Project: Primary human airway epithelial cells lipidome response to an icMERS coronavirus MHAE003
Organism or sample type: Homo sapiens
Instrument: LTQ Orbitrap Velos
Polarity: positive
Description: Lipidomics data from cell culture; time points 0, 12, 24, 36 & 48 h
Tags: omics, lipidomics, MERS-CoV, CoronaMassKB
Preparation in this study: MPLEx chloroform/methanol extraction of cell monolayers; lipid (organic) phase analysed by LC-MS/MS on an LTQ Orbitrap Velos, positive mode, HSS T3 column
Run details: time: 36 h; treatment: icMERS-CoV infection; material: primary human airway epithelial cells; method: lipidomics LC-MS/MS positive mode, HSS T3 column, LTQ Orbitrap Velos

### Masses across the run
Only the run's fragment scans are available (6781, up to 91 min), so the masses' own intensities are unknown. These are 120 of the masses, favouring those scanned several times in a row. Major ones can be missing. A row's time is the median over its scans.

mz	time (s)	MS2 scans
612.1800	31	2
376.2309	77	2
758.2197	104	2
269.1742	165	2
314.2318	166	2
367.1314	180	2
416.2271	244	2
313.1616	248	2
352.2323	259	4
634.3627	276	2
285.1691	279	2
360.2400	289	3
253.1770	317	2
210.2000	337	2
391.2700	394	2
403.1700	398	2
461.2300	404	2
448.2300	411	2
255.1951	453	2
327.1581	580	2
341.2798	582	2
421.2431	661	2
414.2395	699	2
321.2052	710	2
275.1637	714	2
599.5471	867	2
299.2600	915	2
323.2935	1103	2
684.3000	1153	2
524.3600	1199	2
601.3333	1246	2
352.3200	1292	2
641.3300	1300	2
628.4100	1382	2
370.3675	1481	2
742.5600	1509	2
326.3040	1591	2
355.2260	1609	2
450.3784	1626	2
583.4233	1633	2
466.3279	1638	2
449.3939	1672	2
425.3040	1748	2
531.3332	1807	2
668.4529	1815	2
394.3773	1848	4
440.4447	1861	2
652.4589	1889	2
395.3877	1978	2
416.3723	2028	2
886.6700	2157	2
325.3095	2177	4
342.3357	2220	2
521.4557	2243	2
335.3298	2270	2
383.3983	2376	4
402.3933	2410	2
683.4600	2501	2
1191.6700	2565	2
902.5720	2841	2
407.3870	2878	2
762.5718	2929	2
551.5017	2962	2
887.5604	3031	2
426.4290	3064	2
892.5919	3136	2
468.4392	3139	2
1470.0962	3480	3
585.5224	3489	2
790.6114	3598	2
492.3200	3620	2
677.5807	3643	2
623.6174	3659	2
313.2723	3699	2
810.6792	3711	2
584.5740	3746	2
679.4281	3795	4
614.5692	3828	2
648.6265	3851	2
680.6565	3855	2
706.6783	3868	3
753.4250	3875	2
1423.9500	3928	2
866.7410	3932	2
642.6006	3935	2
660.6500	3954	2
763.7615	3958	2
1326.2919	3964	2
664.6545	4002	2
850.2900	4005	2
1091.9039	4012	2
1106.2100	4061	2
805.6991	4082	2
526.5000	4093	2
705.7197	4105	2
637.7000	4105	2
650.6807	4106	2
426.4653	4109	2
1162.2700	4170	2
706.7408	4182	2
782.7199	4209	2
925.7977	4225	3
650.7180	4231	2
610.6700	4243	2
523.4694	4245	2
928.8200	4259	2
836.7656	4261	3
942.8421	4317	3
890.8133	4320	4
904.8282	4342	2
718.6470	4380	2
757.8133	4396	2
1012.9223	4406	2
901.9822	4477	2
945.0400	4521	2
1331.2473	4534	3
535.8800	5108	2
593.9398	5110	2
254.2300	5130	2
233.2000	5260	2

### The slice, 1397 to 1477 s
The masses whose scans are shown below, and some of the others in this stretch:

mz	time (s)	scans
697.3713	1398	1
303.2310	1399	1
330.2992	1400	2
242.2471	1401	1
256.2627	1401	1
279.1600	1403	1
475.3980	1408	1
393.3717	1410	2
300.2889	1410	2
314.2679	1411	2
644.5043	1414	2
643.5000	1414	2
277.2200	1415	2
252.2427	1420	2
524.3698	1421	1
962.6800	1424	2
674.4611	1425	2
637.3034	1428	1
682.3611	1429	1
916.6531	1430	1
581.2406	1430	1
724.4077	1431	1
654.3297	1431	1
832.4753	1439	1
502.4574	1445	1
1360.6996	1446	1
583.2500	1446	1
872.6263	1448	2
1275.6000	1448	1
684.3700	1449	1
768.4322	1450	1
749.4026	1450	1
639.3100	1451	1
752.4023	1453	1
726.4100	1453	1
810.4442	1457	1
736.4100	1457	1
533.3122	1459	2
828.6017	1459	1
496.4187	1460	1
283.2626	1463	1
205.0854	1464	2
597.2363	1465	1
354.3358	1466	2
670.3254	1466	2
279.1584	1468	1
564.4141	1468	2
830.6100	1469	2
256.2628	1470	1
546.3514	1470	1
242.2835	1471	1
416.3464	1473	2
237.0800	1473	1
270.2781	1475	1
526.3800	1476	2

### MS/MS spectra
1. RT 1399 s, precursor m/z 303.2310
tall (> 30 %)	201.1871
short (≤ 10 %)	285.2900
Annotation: Best ion formula, uncertain: C20H31O2+. Some main peaks are unassigned, so the spectrum may be mixed.

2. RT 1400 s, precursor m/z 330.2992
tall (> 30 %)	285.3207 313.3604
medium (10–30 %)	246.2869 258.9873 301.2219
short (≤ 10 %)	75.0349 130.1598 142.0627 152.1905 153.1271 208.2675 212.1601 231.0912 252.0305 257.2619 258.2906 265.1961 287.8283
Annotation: Best ion formula, uncertain: C19H40NO3+. Some main peaks are unassigned, so the spectrum may be mixed.

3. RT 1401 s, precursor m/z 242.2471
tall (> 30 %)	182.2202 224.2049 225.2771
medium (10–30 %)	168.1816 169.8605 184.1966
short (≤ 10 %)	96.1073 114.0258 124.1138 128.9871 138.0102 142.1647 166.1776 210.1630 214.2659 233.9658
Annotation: Best ion formula, uncertain: C15H32NO+. A better scan would help confirm this. Some main peaks are unassigned, so the spectrum may be mixed.

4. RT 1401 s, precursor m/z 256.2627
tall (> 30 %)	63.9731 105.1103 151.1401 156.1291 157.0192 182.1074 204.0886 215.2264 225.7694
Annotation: Best ion formula, uncertain: C16H34NO+. Some main peaks are unassigned, so the spectrum may be mixed.

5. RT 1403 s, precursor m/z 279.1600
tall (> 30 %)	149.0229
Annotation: Tentatively Dibutyl phthalate, CCCCOC(=O)c1ccccc1C(=O)OCCCC or a related isomer (C16H22O4, [M+H]+). (p = 0.52). Likely class: Benzene and substituted derivatives.
Fragment ions: 149.0229 C8H5O3+ (C8H18O lost)

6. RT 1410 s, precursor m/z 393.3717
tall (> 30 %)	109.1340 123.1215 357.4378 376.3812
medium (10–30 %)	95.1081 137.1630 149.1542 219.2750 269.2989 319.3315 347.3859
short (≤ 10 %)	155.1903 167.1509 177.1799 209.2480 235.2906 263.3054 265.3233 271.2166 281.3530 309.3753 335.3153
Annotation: Best ion formula, uncertain: C26H49O2+. A better scan would help confirm this. Some main peaks are unassigned, so the spectrum may be mixed.

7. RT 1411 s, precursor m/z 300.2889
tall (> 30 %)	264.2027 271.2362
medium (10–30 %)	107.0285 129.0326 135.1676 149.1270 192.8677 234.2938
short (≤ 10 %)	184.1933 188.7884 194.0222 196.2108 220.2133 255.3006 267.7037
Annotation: Best ion formula, uncertain: C18H38NO2+. Some main peaks are unassigned, so the spectrum may be mixed.

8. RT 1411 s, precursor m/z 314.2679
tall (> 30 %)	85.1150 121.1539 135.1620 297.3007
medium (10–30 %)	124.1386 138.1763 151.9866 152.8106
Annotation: Best ion formula, uncertain: C18H36NO3+. Some main peaks are unassigned, so the spectrum may be mixed.

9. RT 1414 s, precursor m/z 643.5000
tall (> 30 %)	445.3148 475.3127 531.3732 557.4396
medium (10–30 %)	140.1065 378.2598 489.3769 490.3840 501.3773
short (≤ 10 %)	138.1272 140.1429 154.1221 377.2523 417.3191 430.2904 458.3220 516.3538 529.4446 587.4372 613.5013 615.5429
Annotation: Likely inorganic or metal-containing ion. A better scan would help confirm this. (p = 0.69)

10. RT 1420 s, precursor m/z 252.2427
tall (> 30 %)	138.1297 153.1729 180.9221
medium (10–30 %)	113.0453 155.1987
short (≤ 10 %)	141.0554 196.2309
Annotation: Best ion formula, uncertain: C15H30N3+. A better scan would help confirm this. Some main peaks are unassigned, so the spectrum may be mixed.

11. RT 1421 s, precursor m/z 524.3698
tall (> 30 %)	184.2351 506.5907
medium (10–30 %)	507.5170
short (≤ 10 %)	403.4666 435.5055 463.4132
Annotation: Best ion formula, uncertain: C26H55NO7P+. Some main peaks are unassigned, so the spectrum may be mixed.

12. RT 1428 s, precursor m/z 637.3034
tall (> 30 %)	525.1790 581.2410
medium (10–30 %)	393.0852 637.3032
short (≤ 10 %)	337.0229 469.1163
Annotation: Best ion formula, uncertain: C33H51O8P2+. This ion alone may not settle the call. (p = 0.60).
Fragment ions: 337.0229 C11H15O8P2+; 393.0852 C15H23O8P2+; 469.1163 C21H27O8P2+ (C12H24 lost); 525.1790 C25H35O8P2+ (C8H16 lost); 581.2410 C29H43O8P2+ (C4H8 lost); 637.3032 precursor

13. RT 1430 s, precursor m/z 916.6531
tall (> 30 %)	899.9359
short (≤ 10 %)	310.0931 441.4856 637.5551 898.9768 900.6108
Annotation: Best ion formula, uncertain: C46H94NO16+. A better scan would help confirm this. Some main peaks are unassigned, so the spectrum may be mixed.

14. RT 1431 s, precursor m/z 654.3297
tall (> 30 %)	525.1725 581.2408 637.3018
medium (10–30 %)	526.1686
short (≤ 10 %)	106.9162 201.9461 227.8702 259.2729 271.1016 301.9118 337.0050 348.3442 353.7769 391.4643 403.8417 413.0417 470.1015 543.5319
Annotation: Ion C33H54NO8P2+, likely [M+NH4]+ of C33H50O8P2; structure open. A better scan would help confirm this. (p = 0.75).
Ranked candidates for C33H50O8P2 [M+NH4]+: CC(C)(C)c1ccc(OP2(=O)OCC3(CO2)COP(=O)(Oc2ccc(C(C)(C)C)cc2C(C)(C)C)OC3)c(C(C)(C)C)c1 (28%); not listed (72%)
Fragment ions: 581.2408 C29H43O8P2+ (C4H11N lost); 637.3018 C33H51O8P2+ (NH3 lost)

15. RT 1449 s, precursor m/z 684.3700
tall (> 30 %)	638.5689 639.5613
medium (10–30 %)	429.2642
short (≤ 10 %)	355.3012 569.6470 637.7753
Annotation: Likely siloxane background ion. A better scan would help confirm this. (p = 0.91)

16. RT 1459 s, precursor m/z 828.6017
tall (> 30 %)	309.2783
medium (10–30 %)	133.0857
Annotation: Tentatively CCCCCCCCC=CCCCCCCCC(=O)OCCOCCOCCOCCOCCOCCOCCOCCOCCOCCOCCOCCO or a related isomer (C42H82O14, [M+NH4]+). (p = 0.58).
Fragment ions: 133.0857 C6H13O3+; 309.2783 C20H37O2+

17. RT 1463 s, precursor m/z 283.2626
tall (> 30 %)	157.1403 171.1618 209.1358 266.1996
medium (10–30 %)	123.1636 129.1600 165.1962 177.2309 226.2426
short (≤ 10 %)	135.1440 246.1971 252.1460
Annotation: Best ion formula, uncertain: C18H35O2+. Some main peaks are unassigned, so the spectrum may be mixed.

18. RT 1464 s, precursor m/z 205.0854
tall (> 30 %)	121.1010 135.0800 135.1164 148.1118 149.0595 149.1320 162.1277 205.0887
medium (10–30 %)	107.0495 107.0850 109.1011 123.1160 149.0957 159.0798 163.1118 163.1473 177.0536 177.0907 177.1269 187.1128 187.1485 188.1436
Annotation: The ion is C12H13O3+.

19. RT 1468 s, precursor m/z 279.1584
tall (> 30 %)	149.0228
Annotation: Tentatively Dibutyl phthalate, CCCCOC(=O)c1ccccc1C(=O)OCCCC or a related isomer (C16H22O4, [M+H]+). (p = 0.52). Likely class: Benzene and substituted derivatives.
Fragment ions: 149.0228 C8H5O3+ (C8H18O lost)

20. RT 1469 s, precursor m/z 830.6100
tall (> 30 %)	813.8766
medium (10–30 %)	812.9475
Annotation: Best ion formula, uncertain: C42H86NO14+. The selected precursor is its M+2 isotope peak.

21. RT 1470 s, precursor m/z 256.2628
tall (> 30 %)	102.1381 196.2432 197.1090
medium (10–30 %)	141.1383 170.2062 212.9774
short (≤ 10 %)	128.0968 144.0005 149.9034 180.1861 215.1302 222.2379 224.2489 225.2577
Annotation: Best ion formula, uncertain: C16H34NO+. A better scan would help confirm this. Some main peaks are unassigned, so the spectrum may be mixed.

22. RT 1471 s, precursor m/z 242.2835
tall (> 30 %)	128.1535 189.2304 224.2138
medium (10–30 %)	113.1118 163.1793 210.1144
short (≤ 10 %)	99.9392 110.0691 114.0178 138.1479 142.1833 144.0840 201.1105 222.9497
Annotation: The ion is C16H36N+. Some main peaks are unassigned, so the spectrum may be mixed.

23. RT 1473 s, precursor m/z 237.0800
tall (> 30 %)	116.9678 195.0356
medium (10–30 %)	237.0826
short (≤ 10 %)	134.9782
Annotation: Likely inorganic or metal-containing ion. (p = 0.93)

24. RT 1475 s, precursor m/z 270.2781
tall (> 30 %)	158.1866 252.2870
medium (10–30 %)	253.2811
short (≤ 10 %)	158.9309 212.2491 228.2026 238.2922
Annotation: Best ion formula, uncertain: C17H36NO+. Some main peaks are unassigned, so the spectrum may be mixed.

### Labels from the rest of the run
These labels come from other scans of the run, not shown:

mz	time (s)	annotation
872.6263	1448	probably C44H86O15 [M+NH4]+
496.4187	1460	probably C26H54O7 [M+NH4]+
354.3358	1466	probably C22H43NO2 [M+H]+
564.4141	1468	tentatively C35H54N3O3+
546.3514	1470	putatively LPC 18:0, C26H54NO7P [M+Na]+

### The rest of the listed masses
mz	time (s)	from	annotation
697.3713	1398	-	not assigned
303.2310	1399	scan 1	tentatively C20H31O2+ (the spectrum may be mixed)
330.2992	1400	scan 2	tentatively C19H40NO3+ (the spectrum may be mixed)
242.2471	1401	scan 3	tentatively C15H32NO+ (the spectrum may be mixed)
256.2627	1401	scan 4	tentatively C16H34NO+ (the spectrum may be mixed)
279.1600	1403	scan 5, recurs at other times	tentatively Dibutyl phthalate or an isomer, C16H22O4 [M+H]+, usually a lab contaminant (perhaps background, or a peak's tail)
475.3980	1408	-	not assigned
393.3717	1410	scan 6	tentatively C26H49O2+ (the spectrum may be mixed)
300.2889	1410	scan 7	tentatively C18H38NO2+ (the spectrum may be mixed)
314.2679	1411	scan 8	tentatively C18H36NO3+ (the spectrum may be mixed)
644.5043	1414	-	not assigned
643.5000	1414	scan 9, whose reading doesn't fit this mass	not assigned
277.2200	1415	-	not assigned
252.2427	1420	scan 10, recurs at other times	tentatively C15H30N3+ (the spectrum may be mixed) (perhaps background, or a peak's tail)
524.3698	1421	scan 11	tentatively C26H55NO7P+ (the spectrum may be mixed)
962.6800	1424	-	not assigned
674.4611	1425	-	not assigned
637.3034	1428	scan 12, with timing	probably [M+H]+ of the molecule that gives 654.3297 (C33H50O8P2)
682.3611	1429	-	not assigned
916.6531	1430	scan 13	tentatively C46H94NO16+ (the spectrum may be mixed)
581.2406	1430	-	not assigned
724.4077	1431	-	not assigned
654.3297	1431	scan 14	probably C33H50O8P2 [M+NH4]+
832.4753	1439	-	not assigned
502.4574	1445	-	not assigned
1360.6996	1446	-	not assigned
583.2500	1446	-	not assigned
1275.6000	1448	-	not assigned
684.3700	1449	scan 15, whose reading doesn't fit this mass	not assigned
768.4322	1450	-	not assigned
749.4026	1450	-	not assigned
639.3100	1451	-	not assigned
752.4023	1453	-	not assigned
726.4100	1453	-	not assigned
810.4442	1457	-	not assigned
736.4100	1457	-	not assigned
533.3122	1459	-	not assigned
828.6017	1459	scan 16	tentatively CCCCCCCCC=CCCCCCCCC(=O)OCCOCCOCCOCCOCCOCCOCCOCCOCCOCCOCCOCCO or an isomer, C42H82O14 [M+NH4]+, usually a lab contaminant
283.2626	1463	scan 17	tentatively C18H35O2+ (the spectrum may be mixed)
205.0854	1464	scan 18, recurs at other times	probably C12H13O3+ (perhaps background, or a peak's tail)
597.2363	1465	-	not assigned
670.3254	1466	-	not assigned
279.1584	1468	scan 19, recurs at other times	tentatively Dibutyl phthalate or an isomer, C16H22O4 [M+H]+, usually a lab contaminant (perhaps background, or a peak's tail)
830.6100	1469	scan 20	perhaps an isotope peak of C42H86NO14+
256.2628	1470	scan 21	tentatively C16H34NO+ (the spectrum may be mixed)
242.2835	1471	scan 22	probably C16H36N+ (the spectrum may be mixed)
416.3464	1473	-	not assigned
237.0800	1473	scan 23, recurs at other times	probably an inorganic or metal-containing ion (perhaps background, or a peak's tail)
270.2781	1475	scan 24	tentatively C17H36NO+ (the spectrum may be mixed)
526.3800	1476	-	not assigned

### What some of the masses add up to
- At 1431 s, 2 masses probably come from one molecule, C33H50O8P2: 654.3297 [M+NH4]+ and 637.3034 [M+H]+.